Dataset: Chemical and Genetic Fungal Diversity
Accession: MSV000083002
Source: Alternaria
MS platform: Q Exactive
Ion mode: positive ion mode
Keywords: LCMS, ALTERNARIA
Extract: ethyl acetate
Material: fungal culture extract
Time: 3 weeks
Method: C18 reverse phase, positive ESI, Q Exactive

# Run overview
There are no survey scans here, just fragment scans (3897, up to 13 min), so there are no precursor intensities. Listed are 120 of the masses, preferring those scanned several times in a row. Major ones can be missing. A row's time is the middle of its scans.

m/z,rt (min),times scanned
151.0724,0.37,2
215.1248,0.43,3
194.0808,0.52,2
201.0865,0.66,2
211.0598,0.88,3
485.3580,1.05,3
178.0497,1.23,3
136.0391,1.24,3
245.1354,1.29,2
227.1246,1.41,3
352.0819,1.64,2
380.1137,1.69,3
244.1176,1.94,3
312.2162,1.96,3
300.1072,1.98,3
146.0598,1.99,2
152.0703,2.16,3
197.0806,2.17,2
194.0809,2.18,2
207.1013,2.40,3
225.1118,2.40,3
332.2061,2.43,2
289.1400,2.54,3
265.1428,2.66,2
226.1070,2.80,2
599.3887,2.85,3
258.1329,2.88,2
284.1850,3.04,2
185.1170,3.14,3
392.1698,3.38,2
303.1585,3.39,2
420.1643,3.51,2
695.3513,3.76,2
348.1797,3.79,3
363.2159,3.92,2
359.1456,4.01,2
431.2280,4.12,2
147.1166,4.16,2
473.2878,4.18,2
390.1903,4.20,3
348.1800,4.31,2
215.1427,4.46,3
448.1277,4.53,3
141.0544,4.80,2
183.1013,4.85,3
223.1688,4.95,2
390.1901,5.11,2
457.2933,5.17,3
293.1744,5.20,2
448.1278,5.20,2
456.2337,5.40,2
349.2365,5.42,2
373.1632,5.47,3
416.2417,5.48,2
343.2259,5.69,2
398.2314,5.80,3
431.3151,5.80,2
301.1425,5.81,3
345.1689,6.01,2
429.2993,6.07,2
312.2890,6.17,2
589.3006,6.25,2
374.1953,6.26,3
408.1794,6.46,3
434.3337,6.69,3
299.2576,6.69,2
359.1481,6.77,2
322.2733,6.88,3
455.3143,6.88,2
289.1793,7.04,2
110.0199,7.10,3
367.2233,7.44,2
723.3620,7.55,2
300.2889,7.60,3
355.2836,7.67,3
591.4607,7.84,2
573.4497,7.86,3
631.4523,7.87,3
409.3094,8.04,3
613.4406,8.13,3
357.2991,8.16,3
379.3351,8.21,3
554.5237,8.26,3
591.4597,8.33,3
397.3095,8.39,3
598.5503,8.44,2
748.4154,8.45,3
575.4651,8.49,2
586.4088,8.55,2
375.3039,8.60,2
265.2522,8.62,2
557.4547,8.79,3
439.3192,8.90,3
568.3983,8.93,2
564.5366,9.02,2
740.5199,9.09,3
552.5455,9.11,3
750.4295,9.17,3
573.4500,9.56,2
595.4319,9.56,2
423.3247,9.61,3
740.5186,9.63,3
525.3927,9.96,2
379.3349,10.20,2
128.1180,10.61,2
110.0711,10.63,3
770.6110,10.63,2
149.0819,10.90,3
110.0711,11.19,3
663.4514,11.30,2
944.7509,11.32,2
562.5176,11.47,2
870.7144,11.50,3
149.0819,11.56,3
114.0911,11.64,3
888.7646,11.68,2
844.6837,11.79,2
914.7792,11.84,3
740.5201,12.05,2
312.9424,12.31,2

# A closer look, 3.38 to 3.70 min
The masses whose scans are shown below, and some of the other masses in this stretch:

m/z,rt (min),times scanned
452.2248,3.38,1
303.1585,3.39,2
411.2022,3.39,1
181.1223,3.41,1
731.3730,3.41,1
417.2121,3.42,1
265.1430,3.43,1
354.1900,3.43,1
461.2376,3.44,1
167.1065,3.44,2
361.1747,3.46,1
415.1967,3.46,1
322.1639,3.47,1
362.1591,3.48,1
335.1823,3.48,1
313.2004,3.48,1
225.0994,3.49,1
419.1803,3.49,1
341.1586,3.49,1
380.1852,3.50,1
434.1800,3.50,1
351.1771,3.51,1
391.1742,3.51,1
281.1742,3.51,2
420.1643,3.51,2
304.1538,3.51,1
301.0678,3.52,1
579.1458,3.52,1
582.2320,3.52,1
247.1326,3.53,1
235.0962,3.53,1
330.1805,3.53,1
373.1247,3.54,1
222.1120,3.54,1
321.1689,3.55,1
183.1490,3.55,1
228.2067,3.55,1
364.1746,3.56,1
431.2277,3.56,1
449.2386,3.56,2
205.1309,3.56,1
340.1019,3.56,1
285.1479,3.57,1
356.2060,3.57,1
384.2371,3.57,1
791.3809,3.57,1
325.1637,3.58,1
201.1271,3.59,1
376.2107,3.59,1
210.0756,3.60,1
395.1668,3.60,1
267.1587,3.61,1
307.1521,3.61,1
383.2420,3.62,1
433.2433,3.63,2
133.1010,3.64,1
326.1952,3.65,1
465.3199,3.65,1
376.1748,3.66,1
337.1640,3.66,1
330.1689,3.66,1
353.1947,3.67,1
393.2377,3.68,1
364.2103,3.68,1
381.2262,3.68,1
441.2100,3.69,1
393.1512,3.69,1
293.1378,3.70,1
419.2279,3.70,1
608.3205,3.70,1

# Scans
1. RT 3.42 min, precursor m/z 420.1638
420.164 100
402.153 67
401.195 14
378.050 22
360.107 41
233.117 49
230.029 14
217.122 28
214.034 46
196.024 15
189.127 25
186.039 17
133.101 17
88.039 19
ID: C21H26NO8+; most likely C21H25NO8 as [M+H]+. No structure assigned.
Assigned peaks:
  m/z 88.039 C3H6NO2+
  m/z 186.039 C7H8NO5+
  m/z 189.127 C13H17O+
  m/z 196.024 C8H6NO5+
  m/z 214.034 C8H8NO6+
  m/z 217.122 C14H17O2+
  m/z 230.029 C8H8NO7+ (C13H18O lost)
  m/z 233.117 C14H17O3+ (C7H9NO5 lost)
  m/z 360.107 C18H18NO7+ (C3H8O lost)
  m/z 402.153 C21H24NO7+ (H2O lost)
  m/z 420.164 precursor

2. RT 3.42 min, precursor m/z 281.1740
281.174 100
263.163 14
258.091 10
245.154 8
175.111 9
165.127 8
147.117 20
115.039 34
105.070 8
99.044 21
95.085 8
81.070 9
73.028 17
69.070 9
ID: C16H25O4+; most likely C16H24O4 as [M+H]+. No structure assigned.
Assigned peaks:
  m/z 69.070 C5H9+
  m/z 73.028 C3H5O2+
  m/z 81.070 C6H9+
  m/z 95.085 C7H11+ (C9H14O4 lost)
  m/z 99.044 C5H7O2+ (C11H18O2 lost)
  m/z 105.070 C8H9+ (C8H16O4 lost)
  m/z 115.039 C5H7O3+ (C11H18O lost)
  m/z 165.127 C11H17O+ (C5H8O3 lost)
  m/z 175.111 C12H15O+ (C4H10O3 lost)
  m/z 245.154 C16H21O2+ (2 H2O lost)
  m/z 263.163 C16H23O3+ (H2O lost)
  m/z 281.174 precursor

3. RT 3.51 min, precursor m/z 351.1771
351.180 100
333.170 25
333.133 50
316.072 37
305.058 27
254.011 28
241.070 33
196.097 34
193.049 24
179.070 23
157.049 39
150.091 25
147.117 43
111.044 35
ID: By mass alone: 157.049 C7H9O4+, 150.091 C9H12NO+, 111.044 C6H7O2+. No confident formula. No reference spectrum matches.

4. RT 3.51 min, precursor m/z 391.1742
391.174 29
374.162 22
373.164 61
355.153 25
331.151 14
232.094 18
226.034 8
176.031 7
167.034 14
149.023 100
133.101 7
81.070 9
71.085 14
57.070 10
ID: C21H27O7+; most likely C21H26O7 as [M+H]+. No structure assigned.
Assigned peaks:
  m/z 57.070 C4H9+
  m/z 71.085 C5H11+
  m/z 81.070 C6H9+
  m/z 149.023 C8H5O3+
  m/z 167.034 C8H7O4+
  m/z 355.153 C21H23O5+ (2 H2O lost)
  m/z 373.164 C21H25O6+ (H2O lost)
  m/z 391.174 precursor

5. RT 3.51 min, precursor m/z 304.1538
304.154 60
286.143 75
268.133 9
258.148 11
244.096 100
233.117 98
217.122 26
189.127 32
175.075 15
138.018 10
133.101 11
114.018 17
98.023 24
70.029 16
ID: Ion formula probably C17H22NO4+.
Assigned peaks:
  m/z 70.029 C3H4NO+
  m/z 98.023 C4H4NO2+
  m/z 114.018 C4H4NO3+ (C13H18O lost)
  m/z 138.018 C6H4NO3+ (C11H18O lost)
  m/z 175.075 C11H11O2+ (C6H11NO2 lost)
  m/z 189.127 C13H17O+ (C4H5NO3 lost)
  m/z 217.122 C14H17O2+ (C3H5NO2 lost)
  m/z 233.117 C14H17O3+ (C3H5NO lost)
  m/z 244.096 C14H14NO3+ (C3H8O lost)
  m/z 258.148 C16H20NO2+ (CH2O2 lost)
  m/z 268.133 C17H18NO2+ (2 H2O lost)
  m/z 286.143 C17H20NO3+ (H2O lost)
  m/z 304.154 precursor

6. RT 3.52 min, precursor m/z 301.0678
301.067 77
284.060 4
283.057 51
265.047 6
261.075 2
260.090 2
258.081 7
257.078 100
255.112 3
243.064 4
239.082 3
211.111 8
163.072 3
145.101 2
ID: C14H14NaO6+; most likely C14H14O6 as [M+Na]+. No structure assigned.
Structure candidates for C14H14O6 [M+Na]+, most likely first:
  Alternarienonic acid, COc1cc(O)c(C(=O)O)c(C2=C(C)CC(O)C2=O)c1, p=0.12
  COc1cc(O)c2c(c1)C(C(=O)O)=C(C)CC(O)C2=O, p=0.03
  not listed, p=0.85
Assigned peaks:
  m/z 257.078 C13H14NaO4+ (CO2 lost)
  m/z 283.057 C14H12NaO5+ (H2O lost)
  m/z 301.067 precursor

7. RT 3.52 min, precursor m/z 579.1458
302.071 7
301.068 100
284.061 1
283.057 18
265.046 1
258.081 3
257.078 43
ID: Appears at about the same time as scan 6, and together they fit one molecule, C14H14O6, as [M+Na]+ there and [2M+Na]+ here. The ion is then C28H28NaO12+.
Assigned peaks:
  m/z 257.078 C13H14NaO4+
  m/z 283.057 C14H12NaO5+
  m/z 301.068 C14H14NaO6+

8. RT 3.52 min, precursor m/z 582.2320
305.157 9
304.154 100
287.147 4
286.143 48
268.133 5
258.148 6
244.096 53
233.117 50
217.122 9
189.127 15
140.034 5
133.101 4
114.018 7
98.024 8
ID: By mass alone: 114.018 C4H4NO3+, 98.024 C4H4NO2+. No confident formula. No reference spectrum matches.

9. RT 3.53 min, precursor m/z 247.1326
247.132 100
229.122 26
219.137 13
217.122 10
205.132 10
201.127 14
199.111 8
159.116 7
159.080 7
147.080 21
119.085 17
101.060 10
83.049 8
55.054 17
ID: Ion formula C15H19O3+; adduct and structure open.
Assigned peaks:
  m/z 55.054 C4H7+ (C11H12O3 lost)
  m/z 83.049 C5H7O+ (C10H12O2 lost)
  m/z 101.060 C5H9O2+ (C10H10O lost)
  m/z 119.085 C9H11+ (C6H8O3 lost)
  m/z 147.080 C10H11O+ (C5H8O2 lost)
  m/z 159.080 C11H11O+ (C4H8O2 lost)
  m/z 159.116 C12H15+ (C3H4O3 lost)
  m/z 199.111 C14H15O+ (CH4O2 lost)
  m/z 201.127 C14H17O+ (CH2O2 lost)
  m/z 217.122 C14H17O2+ (CH2O lost)
  m/z 219.137 C14H19O2+ (CO lost)
  m/z 229.122 C15H17O2+ (H2O lost)
  m/z 247.132 precursor

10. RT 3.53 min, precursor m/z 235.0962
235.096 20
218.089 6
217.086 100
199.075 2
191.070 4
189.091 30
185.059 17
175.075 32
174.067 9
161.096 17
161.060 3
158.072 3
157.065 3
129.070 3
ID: C13H15O4+; most likely C13H14O4 as [M+H]+. No structure assigned.
Assigned peaks:
  m/z 161.096 C11H13O+ (C2H2O3 lost)
  m/z 175.075 C11H11O2+ (C2H4O2 lost)
  m/z 185.059 C12H9O2+
  m/z 189.091 C12H13O2+ (CH2O2 lost)
  m/z 191.070 C11H11O3+ (C2H4O lost)
  m/z 217.086 C13H13O3+ (H2O lost)
  m/z 235.096 precursor

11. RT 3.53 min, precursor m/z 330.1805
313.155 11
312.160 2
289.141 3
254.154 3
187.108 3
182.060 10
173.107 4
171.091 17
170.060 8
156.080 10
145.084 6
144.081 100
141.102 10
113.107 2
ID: C18H24N3O3+; most likely C18H23N3O3 as [M+H]+. No structure assigned.
Structure candidates for C18H23N3O3 [M+H]+, most likely first:
  CC(C)CC(NC(=O)C1Cc2c([nH]c3ccccc23)CN1)C(=O)O (in silico), p=0.10
  CCC(C)C(NC(=O)C1Cc2c([nH]c3ccccc23)CN1)C(=O)O (in silico), p=0.03
  not listed, p=0.87
Assigned peaks:
  m/z 141.102 C7H13N2O+ (C11H11NO2 lost)
  m/z 144.081 C10H10N+ (C8H14N2O3 lost)
  m/z 156.080 C11H10N+ (C7H14N2O3 lost)
  m/z 170.060 C11H8NO+ (C7H16N2O2 lost)
  m/z 171.091 C11H11N2+ (C7H13NO3 lost)
  m/z 173.107 C11H13N2+ (C7H11NO3 lost)
  m/z 182.060 C12H8NO+ (C6H16N2O2 lost)
  m/z 313.155 C18H21N2O3+ (NH3 lost)

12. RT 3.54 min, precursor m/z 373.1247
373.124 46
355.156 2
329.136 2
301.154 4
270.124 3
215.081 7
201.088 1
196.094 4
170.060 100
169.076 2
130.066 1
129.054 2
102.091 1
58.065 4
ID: No confident formula. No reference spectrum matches.

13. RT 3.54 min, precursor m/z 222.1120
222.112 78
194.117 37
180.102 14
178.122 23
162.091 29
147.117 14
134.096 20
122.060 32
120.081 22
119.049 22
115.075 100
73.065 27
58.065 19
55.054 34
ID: Ion formula C12H16NO3+; adduct and structure open.
Assigned peaks:
  m/z 55.054 C4H7+ (C8H9NO3 lost)
  m/z 58.065 C3H8N+ (C9H8O3 lost)
  m/z 73.065 C4H9O+ (C8H7NO2 lost)
  m/z 115.075 C6H11O2+ (C6H5NO lost)
  m/z 119.049 C8H7O+ (C4H9NO2 lost)
  m/z 120.081 C8H10N+ (C4H6O3 lost)
  m/z 122.060 C7H8NO+ (C5H8O2 lost)
  m/z 134.096 C9H12N+ (C3H4O3 lost)
  m/z 162.091 C10H12NO+ (C2H4O2 lost)
  m/z 178.122 C11H16NO+ (CO2 lost)
  m/z 180.102 C10H14NO2+ (C2H2O lost)
  m/z 194.117 C11H16NO2+ (CO lost)
  m/z 222.112 precursor

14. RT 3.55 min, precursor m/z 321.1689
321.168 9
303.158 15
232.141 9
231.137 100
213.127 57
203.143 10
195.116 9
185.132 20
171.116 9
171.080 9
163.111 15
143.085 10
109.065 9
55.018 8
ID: Ion formula probably C18H25O5+.
Assigned peaks:
  m/z 55.018 C3H3O+
  m/z 109.065 C7H9O+
  m/z 143.085 C11H11+ (C7H14O5 lost)
  m/z 163.111 C11H15O+ (C7H10O4 lost)
  m/z 171.080 C12H11O+ (C6H14O4 lost)
  m/z 171.116 C13H15+ (C5H10O5 lost)
  m/z 185.132 C14H17+ (C4H8O5 lost)
  m/z 195.116 C15H15+
  m/z 203.143 C14H19O+ (C4H6O4 lost)
  m/z 213.127 C15H17O+ (C3H8O4 lost)
  m/z 231.137 C15H19O2+ (C3H6O3 lost)
  m/z 303.158 C18H23O4+ (H2O lost)
  m/z 321.168 precursor

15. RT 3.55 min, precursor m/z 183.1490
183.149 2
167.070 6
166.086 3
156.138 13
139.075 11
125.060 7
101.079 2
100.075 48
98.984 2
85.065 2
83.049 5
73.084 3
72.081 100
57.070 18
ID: Ion formula C10H19N2O+; adduct and structure open.
Assigned peaks:
  m/z 57.070 C4H9+ (C6H10N2O lost)
  m/z 72.081 C4H10N+ (C6H9NO lost)
  m/z 83.049 C5H7O+ (C5H12N2 lost)
  m/z 100.075 C5H10NO+ (C5H9N lost)
  m/z 156.138 C9H18NO+ (HCN lost)
  m/z 183.149 precursor

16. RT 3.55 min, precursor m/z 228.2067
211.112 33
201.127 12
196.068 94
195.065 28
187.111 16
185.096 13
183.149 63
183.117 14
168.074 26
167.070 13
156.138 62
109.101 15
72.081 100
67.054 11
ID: Ion formula C12H26N3O+; adduct and structure open. This scan alone may not settle the call.

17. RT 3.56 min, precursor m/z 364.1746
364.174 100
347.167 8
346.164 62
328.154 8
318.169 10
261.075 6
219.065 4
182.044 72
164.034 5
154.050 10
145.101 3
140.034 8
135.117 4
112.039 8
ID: C19H26NO6+; most likely C19H25NO6 as [M+H]+. No structure assigned.
Assigned peaks:
  m/z 112.039 C5H6NO2+
  m/z 135.117 C10H15+
  m/z 140.034 C6H6NO3+
  m/z 145.101 C11H13+
  m/z 154.050 C7H8NO3+
  m/z 164.034 C8H6NO3+
  m/z 182.044 C8H8NO4+ (C11H18O2 lost)
  m/z 219.065 C12H11O4+ (C7H15NO2 lost)
  m/z 261.075 C14H13O5+ (C5H13NO lost)
  m/z 318.169 C18H24NO4+ (CH2O2 lost)
  m/z 328.154 C19H22NO4+ (2 H2O lost)
  m/z 346.164 C19H24NO5+ (H2O lost)
  m/z 364.174 precursor

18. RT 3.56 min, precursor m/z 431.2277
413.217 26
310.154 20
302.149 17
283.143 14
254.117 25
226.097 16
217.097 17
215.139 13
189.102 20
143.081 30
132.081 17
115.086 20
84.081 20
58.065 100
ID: C22H31N4O5+; most likely C22H30N4O5 as [M+H]+. No structure assigned.
Structure candidates for C22H30N4O5 [M+H]+, most likely first:
  CC1C(=O)NC(CC(C)(C)O)C(=O)N(C)C(=Cc2ccccc2)C(=O)NCC(=O)N1C (in silico), p=0.13
  not listed, p=0.87
Assigned peaks:
  m/z 58.065 C3H8N+
  m/z 84.081 C5H10N+
  m/z 115.086 C5H11N2O+
  m/z 132.081 C9H10N+
  m/z 143.081 C6H11N2O2+
  m/z 189.102 C11H13N2O+
  m/z 215.139 C10H19N2O3+
  m/z 217.097 C12H13N2O2+
  m/z 226.097 C13H12N3O+
  m/z 254.117 C16H16NO2+ (C6H15N3O3 lost)
  m/z 283.143 C17H19N2O2+ (C5H12N2O3 lost)
  m/z 302.149 C16H20N3O3+ (C6H11NO2 lost)
  m/z 310.154 C18H20N3O2+ (C4H11NO3 lost)
  m/z 413.217 C22H29N4O4+ (H2O lost)

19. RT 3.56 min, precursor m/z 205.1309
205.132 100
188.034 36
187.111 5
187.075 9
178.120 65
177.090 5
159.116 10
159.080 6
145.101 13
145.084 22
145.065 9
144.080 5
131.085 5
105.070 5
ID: Ion formula probably C10H18N2NaO+. This scan alone may not settle the call.

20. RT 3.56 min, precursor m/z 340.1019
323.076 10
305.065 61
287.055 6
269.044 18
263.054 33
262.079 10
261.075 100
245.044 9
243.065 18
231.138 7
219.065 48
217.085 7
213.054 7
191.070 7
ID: Ion formula C15H18NO8+; adduct and structure open.
Assigned peaks:
  m/z 191.070 C11H11O3+ (C4H7NO5 lost)
  m/z 213.054 C13H9O3+
  m/z 217.085 C13H13O3+ (C2H5NO5 lost)
  m/z 219.065 C12H11O4+ (C3H7NO4 lost)
  m/z 243.065 C14H11O4+
  m/z 245.044 C13H9O5+
  m/z 261.075 C14H13O5+ (CH5NO3 lost)
  m/z 263.054 C13H11O6+ (C2H7NO2 lost)
  m/z 269.044 C15H9O5+
  m/z 287.055 C15H11O6+ (2 H2O + NH3 lost)
  m/z 305.065 C15H13O7+ (H2O + NH3 lost)
  m/z 323.076 C15H15O8+ (NH3 lost)

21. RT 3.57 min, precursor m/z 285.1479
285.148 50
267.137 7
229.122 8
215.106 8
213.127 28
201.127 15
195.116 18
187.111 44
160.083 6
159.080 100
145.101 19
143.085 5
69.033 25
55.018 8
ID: Ion formula C18H21O3+; adduct and structure open.
Assigned peaks:
  m/z 55.018 C3H3O+
  m/z 69.033 C4H5O+
  m/z 143.085 C11H11+ (C7H10O3 lost)
  m/z 145.101 C11H13+ (C7H8O3 lost)
  m/z 159.080 C11H11O+ (C7H10O2 lost)
  m/z 187.111 C13H15O+ (C5H6O2 lost)
  m/z 195.116 C15H15+ (C3H6O3 lost)
  m/z 201.127 C14H17O+ (C4H4O2 lost)
  m/z 213.127 C15H17O+ (C3H4O2 lost)
  m/z 215.106 C14H15O2+ (C4H6O lost)
  m/z 229.122 C15H17O2+ (C3H4O lost)
  m/z 267.137 C18H19O2+ (H2O lost)
  m/z 285.148 precursor

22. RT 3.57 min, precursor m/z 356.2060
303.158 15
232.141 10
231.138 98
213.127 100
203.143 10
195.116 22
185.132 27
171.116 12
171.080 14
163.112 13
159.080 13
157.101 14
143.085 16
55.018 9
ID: C18H30NO6+; most likely C18H26O6 as [M+NH4]+. No structure assigned.
Assigned peaks:
  m/z 55.018 C3H3O+
  m/z 143.085 C11H11+
  m/z 157.101 C12H13+
  m/z 159.080 C11H11O+
  m/z 163.112 C11H15O+ (C7H15NO5 lost)
  m/z 171.080 C12H11O+
  m/z 171.116 C13H15+
  m/z 185.132 C14H17+
  m/z 195.116 C15H15+
  m/z 203.143 C14H19O+ (C4H11NO5 lost)
  m/z 213.127 C15H17O+
  m/z 231.138 C15H19O2+
  m/z 303.158 C18H23O4+ (2 H2O + NH3 lost)

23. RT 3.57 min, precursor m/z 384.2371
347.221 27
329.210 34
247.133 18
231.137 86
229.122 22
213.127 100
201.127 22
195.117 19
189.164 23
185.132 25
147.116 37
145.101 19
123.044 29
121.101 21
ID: C20H34NO6+; most likely C20H30O6 as [M+NH4]+. No structure assigned. Likely class: Prenol lipids.
Assigned peaks:
  m/z 123.044 C7H7O2+
  m/z 145.101 C11H13+
  m/z 185.132 C14H17+
  m/z 189.164 C14H21+ (C6H13NO6 lost)
  m/z 195.117 C15H15+
  m/z 201.127 C14H17O+

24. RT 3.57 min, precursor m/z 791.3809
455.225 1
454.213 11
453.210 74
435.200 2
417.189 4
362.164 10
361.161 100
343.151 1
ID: Ion formula probably C39H60NaO15+.
Assigned peaks:
  m/z 361.161 C18H26NaO6+

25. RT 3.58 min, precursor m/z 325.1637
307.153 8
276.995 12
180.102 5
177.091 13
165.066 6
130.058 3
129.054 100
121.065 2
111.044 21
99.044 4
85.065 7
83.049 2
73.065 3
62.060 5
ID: C17H25O6+; most likely C17H24O6 as [M+H]+. No structure assigned.
Assigned peaks:
  m/z 85.065 C5H9O+
  m/z 111.044 C6H7O2+
  m/z 129.054 C6H9O3+ (C11H16O3 lost)
  m/z 177.091 C11H13O2+ (C6H12O4 lost)
  m/z 307.153 C17H23O5+ (H2O lost)

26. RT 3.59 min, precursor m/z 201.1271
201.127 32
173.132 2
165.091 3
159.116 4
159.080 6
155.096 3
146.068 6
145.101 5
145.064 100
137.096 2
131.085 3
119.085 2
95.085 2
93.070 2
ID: Ion formula C14H17O+; adduct and structure open.
Assigned peaks:
  m/z 145.064 C10H9O+ (C4H8 lost)
  m/z 145.101 C11H13+ (C3H4O lost)
  m/z 159.080 C11H11O+ (C3H6 lost)
  m/z 159.116 C12H15+ (C2H2O lost)
  m/z 201.127 precursor

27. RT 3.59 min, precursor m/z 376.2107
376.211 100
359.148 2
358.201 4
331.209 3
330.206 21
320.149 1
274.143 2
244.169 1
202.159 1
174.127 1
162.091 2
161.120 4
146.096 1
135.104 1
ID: Ion formula probably C21H30NO5+.
Structure candidates for C21H29NO5 [M+H]+, most likely first:
  CCC1C2C(CCCN3C(C4CCC(=O)O4)CCC23)OC12C=C(C)C(=O)O2, p=0.20
  not listed, p=0.80
Assigned peaks:
  m/z 146.096 C10H12N+
  m/z 161.120 C11H15N+•
  m/z 162.091 C10H12NO+
  m/z 174.127 C12H16N+
  m/z 202.159 C14H20N+ (C7H10O5 lost)
  m/z 244.169 C16H22NO+ (C5H8O4 lost)
  m/z 274.143 C16H20NO3+ (C5H10O2 lost)
  m/z 320.149 C17H22NO5+ (C4H8 lost)
  m/z 330.206 C20H28NO3+ (CH2O2 lost)
  m/z 358.201 C21H28NO4+ (H2O lost)
  m/z 376.211 precursor

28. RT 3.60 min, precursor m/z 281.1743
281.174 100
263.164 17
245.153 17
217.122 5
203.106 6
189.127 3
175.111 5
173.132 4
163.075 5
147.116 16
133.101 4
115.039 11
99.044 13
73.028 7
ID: Ion formula C16H25O4+; adduct and structure open.
Assigned peaks:
  m/z 73.028 C3H5O2+
  m/z 99.044 C5H7O2+ (C11H18O2 lost)
  m/z 115.039 C5H7O3+ (C11H18O lost)
  m/z 163.075 C10H11O2+ (C6H14O2 lost)
  m/z 173.132 C13H17+ (C3H8O4 lost)
  m/z 175.111 C12H15O+ (C4H10O3 lost)
  m/z 189.127 C13H17O+ (C3H8O3 lost)
  m/z 203.106 C13H15O2+
  m/z 217.122 C14H17O2+
  m/z 245.153 C16H21O2+ (2 H2O lost)
  m/z 263.164 C16H23O3+ (H2O lost)
  m/z 281.174 precursor

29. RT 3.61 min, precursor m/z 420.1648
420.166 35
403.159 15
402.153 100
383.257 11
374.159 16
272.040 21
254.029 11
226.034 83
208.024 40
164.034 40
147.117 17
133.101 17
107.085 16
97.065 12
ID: C21H26NO8+; most likely C21H25NO8 as [M+H]+. No structure assigned.
Assigned peaks:
  m/z 97.065 C6H9O+
  m/z 107.085 C8H11+
  m/z 164.034 C8H6NO3+
  m/z 208.024 C9H6NO5+
  m/z 226.034 C9H8NO6+ (C12H18O2 lost)
  m/z 254.029 C10H8NO7+ (C11H18O lost)
  m/z 272.040 C10H10NO8+ (C11H16 lost)
  m/z 374.159 C20H24NO6+ (CH2O2 lost)
  m/z 402.153 C21H24NO7+ (H2O lost)
  m/z 420.166 precursor

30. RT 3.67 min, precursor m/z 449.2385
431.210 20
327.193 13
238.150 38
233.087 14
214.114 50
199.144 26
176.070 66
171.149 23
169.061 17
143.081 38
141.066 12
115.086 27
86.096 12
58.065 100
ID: C22H33N4O6+; most likely C22H32N4O6 as [M+H]+. No structure assigned.
Assigned peaks:
  m/z 58.065 C3H8N+
  m/z 86.096 C5H12N+
  m/z 115.086 C5H11N2O+
  m/z 141.066 C6H9N2O2+
  m/z 143.081 C6H11N2O2+
  m/z 169.061 C7H9N2O3+
  m/z 171.149 C9H19N2O+
  m/z 176.070 C10H10NO2+
  m/z 199.144 C10H19N2O2+
  m/z 233.087 C7H13N4O5+
  m/z 327.193 C19H25N3O2+•

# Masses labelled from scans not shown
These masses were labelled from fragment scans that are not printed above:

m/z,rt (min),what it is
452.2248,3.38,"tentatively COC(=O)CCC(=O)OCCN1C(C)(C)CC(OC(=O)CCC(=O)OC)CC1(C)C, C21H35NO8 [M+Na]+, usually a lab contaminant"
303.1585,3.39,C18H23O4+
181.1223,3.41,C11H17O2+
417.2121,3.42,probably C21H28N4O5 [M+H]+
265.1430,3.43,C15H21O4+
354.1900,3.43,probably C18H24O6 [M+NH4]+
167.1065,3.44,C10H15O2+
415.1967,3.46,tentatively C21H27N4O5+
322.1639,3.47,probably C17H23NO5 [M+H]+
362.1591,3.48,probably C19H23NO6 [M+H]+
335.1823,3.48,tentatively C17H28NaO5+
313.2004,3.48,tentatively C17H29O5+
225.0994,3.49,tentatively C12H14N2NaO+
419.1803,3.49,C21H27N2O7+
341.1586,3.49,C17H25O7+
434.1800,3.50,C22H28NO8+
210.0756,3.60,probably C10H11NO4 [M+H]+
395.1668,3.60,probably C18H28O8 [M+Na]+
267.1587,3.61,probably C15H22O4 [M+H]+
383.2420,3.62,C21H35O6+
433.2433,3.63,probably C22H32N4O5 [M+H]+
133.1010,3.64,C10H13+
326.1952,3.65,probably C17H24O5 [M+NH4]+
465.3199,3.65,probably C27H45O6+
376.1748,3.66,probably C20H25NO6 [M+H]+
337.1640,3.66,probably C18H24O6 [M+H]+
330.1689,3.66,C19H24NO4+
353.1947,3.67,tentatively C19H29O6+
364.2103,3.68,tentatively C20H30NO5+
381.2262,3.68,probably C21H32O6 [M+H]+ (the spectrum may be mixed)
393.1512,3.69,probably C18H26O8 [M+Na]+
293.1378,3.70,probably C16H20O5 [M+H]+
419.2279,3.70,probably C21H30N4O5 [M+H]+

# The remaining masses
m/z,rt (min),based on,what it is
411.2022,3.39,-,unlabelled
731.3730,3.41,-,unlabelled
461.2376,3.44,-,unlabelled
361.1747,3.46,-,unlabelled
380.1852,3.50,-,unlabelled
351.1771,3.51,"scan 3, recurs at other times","unlabelled (perhaps background, or a peak's tail)"
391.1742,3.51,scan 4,probably C21H26O7 [M+H]+
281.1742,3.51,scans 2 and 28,probably C16H24O4 [M+H]+
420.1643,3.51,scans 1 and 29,probably C21H25NO8 [M+H]+
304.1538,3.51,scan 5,tentatively C17H22NO4+
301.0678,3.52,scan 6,probably C14H14O6 [M+Na]+
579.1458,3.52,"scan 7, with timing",probably [2M+Na]+ of the molecule that gives 301.0678 (C14H14O6)
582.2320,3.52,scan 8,unlabelled
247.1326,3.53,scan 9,C15H19O3+
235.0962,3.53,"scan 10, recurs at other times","probably C13H14O4 [M+H]+ (perhaps background, or a peak's tail)"
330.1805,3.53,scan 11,probably C18H23N3O3 [M+H]+
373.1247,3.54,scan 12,unlabelled
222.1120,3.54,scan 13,C12H16NO3+
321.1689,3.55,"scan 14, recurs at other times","tentatively C18H25O5+ (perhaps background, or a peak's tail)"
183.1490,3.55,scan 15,C10H19N2O+
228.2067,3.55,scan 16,probably C12H26N3O+
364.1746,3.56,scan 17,probably C19H25NO6 [M+H]+
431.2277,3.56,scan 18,probably C22H30N4O5 [M+H]+
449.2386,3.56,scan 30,probably C22H32N4O6 [M+H]+
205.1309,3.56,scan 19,tentatively C10H18N2NaO+
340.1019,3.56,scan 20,C15H18NO8+
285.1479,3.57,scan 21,C18H21O3+
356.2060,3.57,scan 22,probably C18H26O6 [M+NH4]+
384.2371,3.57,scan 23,probably C20H30O6 [M+NH4]+
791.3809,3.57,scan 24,tentatively C39H60NaO15+
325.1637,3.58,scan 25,probably C17H24O6 [M+H]+
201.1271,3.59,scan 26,C14H17O+
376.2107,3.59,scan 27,tentatively C21H30NO5+
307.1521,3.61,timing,probably [M+H-H2O]+ of the molecule that gives 325.1637 (C17H24O6)
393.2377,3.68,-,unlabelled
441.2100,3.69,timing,probably [M+Na]+ of the molecule that gives 419.2279 (C21H30N4O5)
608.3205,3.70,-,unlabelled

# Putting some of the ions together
- At 3.52 min, 2 masses probably come from one molecule, C14H14O6: 301.0678 [M+Na]+ and 579.1458 [2M+Na]+.
- At 3.58 min, 2 masses probably come from one molecule, C17H24O6: 325.1637 [M+H]+ and 307.1521 [M+H-H2O]+.
- At 3.70 min, 2 masses probably come from one molecule, C21H30N4O5: 419.2279 [M+H]+ and 441.2100 [M+Na]+.